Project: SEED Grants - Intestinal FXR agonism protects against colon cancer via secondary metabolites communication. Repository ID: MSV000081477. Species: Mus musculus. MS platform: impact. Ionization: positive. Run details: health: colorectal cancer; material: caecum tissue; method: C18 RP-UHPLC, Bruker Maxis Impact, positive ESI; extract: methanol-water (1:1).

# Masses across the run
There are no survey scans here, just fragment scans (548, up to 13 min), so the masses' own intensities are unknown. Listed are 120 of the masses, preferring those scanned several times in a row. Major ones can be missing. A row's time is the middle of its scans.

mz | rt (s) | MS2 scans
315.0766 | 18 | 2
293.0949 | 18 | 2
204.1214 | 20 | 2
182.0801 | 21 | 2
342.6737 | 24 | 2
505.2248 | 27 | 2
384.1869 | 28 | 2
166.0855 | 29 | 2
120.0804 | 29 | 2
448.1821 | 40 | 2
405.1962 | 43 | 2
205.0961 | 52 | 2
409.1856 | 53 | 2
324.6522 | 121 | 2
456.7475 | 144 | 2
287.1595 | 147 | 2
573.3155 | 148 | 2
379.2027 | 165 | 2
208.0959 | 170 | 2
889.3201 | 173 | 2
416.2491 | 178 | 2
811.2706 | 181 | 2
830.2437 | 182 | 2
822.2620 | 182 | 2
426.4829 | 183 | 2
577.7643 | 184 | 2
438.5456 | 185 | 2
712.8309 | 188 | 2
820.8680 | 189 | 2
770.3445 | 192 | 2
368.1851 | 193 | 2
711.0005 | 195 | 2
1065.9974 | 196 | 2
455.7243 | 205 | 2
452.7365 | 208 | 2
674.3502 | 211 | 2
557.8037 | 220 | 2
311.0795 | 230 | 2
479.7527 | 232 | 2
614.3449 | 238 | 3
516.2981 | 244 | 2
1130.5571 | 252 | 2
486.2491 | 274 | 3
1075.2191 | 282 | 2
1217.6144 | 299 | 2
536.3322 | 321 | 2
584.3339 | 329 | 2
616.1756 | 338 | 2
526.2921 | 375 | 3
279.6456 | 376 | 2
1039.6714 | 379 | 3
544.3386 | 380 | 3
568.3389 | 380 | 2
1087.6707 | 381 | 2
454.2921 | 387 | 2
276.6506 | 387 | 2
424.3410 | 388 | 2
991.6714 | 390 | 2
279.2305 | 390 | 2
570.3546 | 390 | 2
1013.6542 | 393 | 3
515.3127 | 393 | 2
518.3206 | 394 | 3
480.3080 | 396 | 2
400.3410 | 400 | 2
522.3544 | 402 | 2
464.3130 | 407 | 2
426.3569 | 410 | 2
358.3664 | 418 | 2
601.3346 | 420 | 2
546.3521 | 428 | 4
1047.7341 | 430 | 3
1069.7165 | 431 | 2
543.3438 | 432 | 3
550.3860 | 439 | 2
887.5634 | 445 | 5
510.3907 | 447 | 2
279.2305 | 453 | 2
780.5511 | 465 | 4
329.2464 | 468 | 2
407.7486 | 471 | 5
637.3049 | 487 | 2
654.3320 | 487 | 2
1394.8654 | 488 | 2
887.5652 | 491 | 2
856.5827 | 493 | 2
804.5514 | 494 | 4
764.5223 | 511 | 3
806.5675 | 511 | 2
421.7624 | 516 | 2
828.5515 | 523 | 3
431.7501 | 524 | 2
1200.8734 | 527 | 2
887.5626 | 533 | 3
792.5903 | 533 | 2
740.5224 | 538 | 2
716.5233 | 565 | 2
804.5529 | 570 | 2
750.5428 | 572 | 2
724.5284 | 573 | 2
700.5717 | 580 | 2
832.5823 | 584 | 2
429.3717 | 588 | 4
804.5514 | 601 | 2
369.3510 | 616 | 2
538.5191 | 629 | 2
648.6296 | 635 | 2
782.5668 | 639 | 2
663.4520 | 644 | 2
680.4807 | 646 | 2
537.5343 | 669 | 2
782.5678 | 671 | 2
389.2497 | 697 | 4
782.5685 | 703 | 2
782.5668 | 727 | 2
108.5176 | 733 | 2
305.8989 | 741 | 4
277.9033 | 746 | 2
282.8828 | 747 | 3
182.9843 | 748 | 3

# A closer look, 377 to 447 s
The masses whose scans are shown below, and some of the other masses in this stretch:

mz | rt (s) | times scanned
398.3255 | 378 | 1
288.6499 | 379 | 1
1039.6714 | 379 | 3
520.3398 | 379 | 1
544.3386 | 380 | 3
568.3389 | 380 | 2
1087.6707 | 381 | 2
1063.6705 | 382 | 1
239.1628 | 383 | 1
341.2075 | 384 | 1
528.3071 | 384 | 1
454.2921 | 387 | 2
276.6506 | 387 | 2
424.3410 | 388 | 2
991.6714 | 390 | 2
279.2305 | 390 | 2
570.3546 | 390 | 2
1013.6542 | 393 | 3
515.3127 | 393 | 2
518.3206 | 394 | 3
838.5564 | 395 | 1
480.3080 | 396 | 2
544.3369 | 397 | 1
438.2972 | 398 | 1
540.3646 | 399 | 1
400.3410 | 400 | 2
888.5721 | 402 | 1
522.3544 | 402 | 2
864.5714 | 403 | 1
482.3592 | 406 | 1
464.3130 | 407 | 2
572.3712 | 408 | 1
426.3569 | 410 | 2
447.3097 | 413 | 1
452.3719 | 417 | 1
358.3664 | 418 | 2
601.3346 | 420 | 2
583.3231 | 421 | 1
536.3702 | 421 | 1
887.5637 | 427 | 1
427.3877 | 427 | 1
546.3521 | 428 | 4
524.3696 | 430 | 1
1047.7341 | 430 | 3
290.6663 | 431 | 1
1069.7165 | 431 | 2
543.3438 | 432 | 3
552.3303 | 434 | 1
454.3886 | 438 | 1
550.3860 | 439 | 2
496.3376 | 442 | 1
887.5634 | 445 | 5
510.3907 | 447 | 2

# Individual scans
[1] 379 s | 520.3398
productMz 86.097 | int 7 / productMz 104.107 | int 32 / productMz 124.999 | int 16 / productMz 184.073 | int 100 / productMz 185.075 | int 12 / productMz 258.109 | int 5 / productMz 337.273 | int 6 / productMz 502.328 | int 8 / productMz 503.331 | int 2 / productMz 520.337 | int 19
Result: lysophosphatidylcholine; LPC 18:2; C26H50NO7P; [M+H]+.

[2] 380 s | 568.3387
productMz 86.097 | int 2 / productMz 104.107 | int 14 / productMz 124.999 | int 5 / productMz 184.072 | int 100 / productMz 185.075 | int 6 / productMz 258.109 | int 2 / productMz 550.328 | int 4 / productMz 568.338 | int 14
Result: Level 3: LPC 22:6 | C30H50NO7P | [M+H]+.

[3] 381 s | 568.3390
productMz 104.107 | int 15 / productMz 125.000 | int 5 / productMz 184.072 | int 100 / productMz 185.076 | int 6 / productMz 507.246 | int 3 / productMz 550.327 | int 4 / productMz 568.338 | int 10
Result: Lipid: LPC 22:6 (C30H50NO7P, [M+H]+).

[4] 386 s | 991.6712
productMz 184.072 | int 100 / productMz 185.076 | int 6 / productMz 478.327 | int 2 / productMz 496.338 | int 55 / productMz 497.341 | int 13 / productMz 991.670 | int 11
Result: The ion is C48H101N2O14P2+. Likely class: Glycerophospholipids.

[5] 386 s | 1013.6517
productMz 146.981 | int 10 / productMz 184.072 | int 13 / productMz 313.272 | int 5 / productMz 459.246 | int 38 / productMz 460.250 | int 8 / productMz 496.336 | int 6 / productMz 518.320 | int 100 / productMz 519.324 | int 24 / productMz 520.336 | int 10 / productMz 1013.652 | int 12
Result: The ion is C48H100N2NaO14P2+. Likely class: Glycerophospholipids.

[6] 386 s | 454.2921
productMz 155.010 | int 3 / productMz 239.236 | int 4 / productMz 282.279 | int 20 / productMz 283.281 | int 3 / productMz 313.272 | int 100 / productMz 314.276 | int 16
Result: Lipid: LPE 16:0 (C21H44NO7P, [M+H]+).

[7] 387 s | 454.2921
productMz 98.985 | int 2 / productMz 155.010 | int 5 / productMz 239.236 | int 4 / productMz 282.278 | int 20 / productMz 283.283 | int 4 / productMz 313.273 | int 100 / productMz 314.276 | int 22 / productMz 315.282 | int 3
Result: Level 3: LPE 16:0 | C21H44NO7P | [M+H]+.

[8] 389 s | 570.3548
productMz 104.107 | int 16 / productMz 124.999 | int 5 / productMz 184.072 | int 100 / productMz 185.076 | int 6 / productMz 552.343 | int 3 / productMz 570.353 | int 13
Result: Fragments are those of a lysophosphatidylcholine. Mass fits LPC 22:5, C30H52NO7P, as [M+H]+. The chain is known only by its carbons and double bonds.

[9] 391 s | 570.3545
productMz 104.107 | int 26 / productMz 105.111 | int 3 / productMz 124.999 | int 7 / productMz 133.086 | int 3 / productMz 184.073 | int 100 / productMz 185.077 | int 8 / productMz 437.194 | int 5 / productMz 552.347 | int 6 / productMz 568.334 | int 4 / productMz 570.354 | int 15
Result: [M+H]+ of LPC 22:5, C30H52NO7P (rule-based lipid annotation).

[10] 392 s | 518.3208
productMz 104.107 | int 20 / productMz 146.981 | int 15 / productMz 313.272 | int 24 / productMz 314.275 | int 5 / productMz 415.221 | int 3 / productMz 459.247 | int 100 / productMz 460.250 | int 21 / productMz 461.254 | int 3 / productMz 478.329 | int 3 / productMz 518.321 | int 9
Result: C24H50NO7P, [M+Na]+: LPC 16:0 or an isomer (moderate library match). The spectrum gives chain length, not branching or attachment site. (lysophosphatidylcholine)

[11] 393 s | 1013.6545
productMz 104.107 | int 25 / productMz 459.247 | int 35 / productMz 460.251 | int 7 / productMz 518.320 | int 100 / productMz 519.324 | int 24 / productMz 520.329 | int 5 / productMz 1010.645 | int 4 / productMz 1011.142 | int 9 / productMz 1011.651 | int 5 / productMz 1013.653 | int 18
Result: Appears at about the same time as scan 10, and the two masses fit one molecule, C24H50NO7P, as [M+Na]+ there and [2M+Na]+ here. So this ion is probably C48H100N2NaO14P2+.

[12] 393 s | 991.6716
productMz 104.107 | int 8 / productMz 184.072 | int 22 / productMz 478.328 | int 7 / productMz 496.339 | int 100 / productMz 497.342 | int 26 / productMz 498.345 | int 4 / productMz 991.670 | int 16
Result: Appears at about the same time as scan 10, and together they fit one molecule, C24H50NO7P, as [M+Na]+ there and [2M+H]+ here. The ion is then C48H101N2O14P2+.

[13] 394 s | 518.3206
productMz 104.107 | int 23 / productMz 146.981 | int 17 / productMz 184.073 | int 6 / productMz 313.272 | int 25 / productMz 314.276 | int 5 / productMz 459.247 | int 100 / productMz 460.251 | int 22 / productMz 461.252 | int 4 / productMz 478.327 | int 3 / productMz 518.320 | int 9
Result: [M+Na]+ of C24H50NO7P. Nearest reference: LPC 16:0; the fit is partial. Belongs to lysophosphatidylcholine.

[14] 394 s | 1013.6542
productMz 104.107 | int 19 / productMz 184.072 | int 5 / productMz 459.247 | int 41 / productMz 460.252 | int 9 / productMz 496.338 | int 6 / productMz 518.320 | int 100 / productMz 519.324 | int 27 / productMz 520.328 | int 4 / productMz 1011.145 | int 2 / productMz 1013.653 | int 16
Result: Appears at about the same time as scan 10, and together they fit one molecule, C24H50NO7P, as [M+Na]+ there and [2M+Na]+ here. That would make the ion C48H100N2NaO14P2+.

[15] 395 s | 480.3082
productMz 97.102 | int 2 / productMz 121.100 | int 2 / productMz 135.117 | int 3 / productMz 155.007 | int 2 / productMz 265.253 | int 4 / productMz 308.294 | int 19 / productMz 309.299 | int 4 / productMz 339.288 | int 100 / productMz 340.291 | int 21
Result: lysophosphatidylethanolamine; LPE 18:1; C23H46NO7P; [M+H]+.

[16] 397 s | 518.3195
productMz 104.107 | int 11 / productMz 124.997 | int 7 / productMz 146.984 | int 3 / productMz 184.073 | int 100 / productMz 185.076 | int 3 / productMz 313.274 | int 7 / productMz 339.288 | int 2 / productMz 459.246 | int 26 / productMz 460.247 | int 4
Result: The ion is C24H50NNaO7P+. Likely class: Glycerophospholipids.

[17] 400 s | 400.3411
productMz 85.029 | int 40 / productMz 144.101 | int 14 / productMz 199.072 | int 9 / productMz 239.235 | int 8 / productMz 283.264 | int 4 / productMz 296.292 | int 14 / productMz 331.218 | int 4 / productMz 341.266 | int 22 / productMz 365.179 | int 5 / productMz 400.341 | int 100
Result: Lipid: CAR 16:0 (C23H45NO4, [M+H]+).

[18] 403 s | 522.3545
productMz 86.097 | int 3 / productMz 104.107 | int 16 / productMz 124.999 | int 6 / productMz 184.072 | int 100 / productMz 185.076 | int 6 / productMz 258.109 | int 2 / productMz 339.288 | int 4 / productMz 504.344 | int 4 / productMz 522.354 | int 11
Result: Lipid: LPC 18:1 (C26H52NO7P, [M+H]+). The chain is known only by its carbons and double bonds.

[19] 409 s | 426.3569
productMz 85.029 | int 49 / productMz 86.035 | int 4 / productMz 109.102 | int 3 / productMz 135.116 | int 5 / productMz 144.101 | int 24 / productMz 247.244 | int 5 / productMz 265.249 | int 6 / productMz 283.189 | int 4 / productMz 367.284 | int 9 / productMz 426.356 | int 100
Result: Level 3: CAR 18:1 | C25H47NO4 | [M+H]+.

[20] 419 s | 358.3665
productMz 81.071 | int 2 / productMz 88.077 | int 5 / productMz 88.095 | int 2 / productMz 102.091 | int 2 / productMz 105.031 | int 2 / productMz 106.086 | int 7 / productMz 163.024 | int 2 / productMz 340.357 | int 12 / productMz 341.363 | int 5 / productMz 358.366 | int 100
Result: The ion is C22H48NO2+.

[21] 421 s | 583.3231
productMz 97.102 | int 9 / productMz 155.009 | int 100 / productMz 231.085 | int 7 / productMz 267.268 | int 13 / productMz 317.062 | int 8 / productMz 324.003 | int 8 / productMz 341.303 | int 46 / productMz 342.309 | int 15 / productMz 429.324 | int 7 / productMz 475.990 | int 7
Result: Best ion formula, uncertain: C27H52O11P+. Likely class: Glycerophospholipids.

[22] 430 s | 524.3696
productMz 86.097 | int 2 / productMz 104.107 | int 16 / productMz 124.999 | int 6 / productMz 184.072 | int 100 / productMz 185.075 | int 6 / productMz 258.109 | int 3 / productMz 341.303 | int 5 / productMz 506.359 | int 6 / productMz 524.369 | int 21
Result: LPC 18:0, C26H54NO7P, [M+H]+; lysophosphatidylcholine by its class-specific fragments. The spectrum gives chain length, not branching or attachment site.

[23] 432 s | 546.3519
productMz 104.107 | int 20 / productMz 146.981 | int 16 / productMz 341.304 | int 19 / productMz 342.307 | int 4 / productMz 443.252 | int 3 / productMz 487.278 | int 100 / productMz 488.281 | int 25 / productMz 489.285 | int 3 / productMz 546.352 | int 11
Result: Elutes with scan 22, and together they fit one molecule, C26H54NO7P, as [M+H]+ there and [M+Na]+ here. LPC 18:0, C26H54NO7P, [M+Na]+ (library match). Belongs to lysophosphatidylcholine.

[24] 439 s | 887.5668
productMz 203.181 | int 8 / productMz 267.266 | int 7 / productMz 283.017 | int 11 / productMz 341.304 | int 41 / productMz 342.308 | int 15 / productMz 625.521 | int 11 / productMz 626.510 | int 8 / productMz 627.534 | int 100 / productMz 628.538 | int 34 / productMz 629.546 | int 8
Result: C47H84O13P+; most likely C47H83O13P as [M+H]+. No structure assigned. Likely class: Glycerophospholipids.

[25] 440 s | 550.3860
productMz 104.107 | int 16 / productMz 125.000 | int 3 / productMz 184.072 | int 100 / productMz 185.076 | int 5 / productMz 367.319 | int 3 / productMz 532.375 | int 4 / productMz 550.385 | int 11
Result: Level 3: LPC 20:1 | C28H56NO7P | [M+H]+.

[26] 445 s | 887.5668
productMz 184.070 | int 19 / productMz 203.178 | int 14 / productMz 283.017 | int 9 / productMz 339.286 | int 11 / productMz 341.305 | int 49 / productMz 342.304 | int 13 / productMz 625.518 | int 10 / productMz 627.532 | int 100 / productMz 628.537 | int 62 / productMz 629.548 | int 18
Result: C47H84O13P+; most likely C47H83O13P as [M+H]+. No structure assigned. Likely class: Glycerophospholipids.

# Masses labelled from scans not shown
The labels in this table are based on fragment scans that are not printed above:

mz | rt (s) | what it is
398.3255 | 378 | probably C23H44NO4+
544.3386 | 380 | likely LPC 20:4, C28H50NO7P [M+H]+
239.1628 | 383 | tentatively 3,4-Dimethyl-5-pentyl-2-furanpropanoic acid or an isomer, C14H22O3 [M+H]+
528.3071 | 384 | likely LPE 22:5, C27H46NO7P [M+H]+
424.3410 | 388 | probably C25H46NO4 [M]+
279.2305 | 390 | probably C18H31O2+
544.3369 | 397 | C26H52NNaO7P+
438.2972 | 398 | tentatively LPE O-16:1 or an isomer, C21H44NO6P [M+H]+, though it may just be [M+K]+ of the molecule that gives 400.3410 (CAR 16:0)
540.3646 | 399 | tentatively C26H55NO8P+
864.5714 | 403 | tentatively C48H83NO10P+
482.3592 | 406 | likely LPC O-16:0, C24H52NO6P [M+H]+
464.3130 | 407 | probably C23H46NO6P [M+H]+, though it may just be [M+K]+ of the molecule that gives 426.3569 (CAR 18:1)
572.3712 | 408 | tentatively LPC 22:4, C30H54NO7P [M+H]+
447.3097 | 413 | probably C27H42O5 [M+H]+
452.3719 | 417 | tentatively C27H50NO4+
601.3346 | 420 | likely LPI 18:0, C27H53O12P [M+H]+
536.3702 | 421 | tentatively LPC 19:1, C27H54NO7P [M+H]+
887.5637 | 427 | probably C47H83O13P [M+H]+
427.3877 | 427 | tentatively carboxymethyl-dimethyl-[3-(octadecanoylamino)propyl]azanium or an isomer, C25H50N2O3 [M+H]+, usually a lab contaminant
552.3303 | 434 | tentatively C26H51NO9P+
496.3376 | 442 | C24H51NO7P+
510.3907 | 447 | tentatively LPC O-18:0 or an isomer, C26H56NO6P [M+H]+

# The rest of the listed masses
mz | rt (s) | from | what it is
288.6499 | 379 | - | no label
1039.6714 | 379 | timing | probably [2M+H]+ of the molecule that gives 520.3398 (LPC 18:2)
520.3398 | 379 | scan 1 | LPC 18:2, C26H50NO7P [M+H]+
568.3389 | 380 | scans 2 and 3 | LPC 22:6, C30H50NO7P [M+H]+
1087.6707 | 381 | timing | probably [2M+H]+ of the molecule that gives 544.3386 (likely LPC 20:4)
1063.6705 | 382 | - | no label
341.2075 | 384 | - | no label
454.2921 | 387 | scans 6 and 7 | LPE 16:0, C21H44NO7P [M+H]+
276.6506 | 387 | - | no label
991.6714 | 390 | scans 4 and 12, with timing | probably [2M+H]+ of the molecule that gives 518.3206 (tentatively LPC 16:0 or an isomer)
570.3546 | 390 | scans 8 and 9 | LPC 22:5, C30H52NO7P [M+H]+
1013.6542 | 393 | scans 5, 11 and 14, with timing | probably [2M+Na]+ of the molecule that gives 518.3206 (tentatively LPC 16:0 or an isomer)
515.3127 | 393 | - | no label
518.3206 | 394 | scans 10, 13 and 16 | tentatively LPC 16:0 or an isomer, C24H50NO7P [M+Na]+
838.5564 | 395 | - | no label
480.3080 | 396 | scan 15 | LPE 18:1, C23H46NO7P [M+H]+
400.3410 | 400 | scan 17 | CAR 16:0, C23H45NO4 [M+H]+
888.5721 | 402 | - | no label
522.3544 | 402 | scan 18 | LPC 18:1, C26H52NO7P [M+H]+
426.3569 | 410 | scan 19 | CAR 18:1, C25H47NO4 [M+H]+
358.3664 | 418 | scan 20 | C22H48NO2+
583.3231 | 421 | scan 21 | tentatively C27H52O11P+
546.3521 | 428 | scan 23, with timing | probably [M+Na]+ of the molecule that gives 524.3696 (LPC 18:0)
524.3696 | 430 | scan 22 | LPC 18:0, C26H54NO7P [M+H]+
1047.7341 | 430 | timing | probably [2M+H]+ of the molecule that gives 524.3696 (LPC 18:0)
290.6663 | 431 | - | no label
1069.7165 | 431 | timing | probably [2M+Na]+ of the molecule that gives 524.3696 (LPC 18:0)
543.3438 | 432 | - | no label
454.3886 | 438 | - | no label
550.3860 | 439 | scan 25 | LPC 20:1, C28H56NO7P [M+H]+
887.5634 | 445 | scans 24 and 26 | probably C47H83O13P [M+H]+

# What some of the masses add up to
- At 379 s, 2 masses probably come from one molecule, LPC 18:2 (C26H50NO7P): 520.3398 [M+H]+ and 1039.6714 [2M+H]+.
- At 380 s, 2 masses probably come from one molecule, likely LPC 20:4 (C28H50NO7P): 544.3386 [M+H]+ and 1087.6707 [2M+H]+.
- At 394 s, 3 masses probably come from one molecule, tentatively LPC 16:0 or an isomer (C24H50NO7P): 518.3206 [M+Na]+, 991.6714 [2M+H]+ and 1013.6542 [2M+Na]+.
- At 430 s, 4 masses probably come from one molecule, LPC 18:0 (C26H54NO7P): 524.3696 [M+H]+, 546.3521 [M+Na]+, 1047.7341 [2M+H]+ and 1069.7165 [2M+Na]+.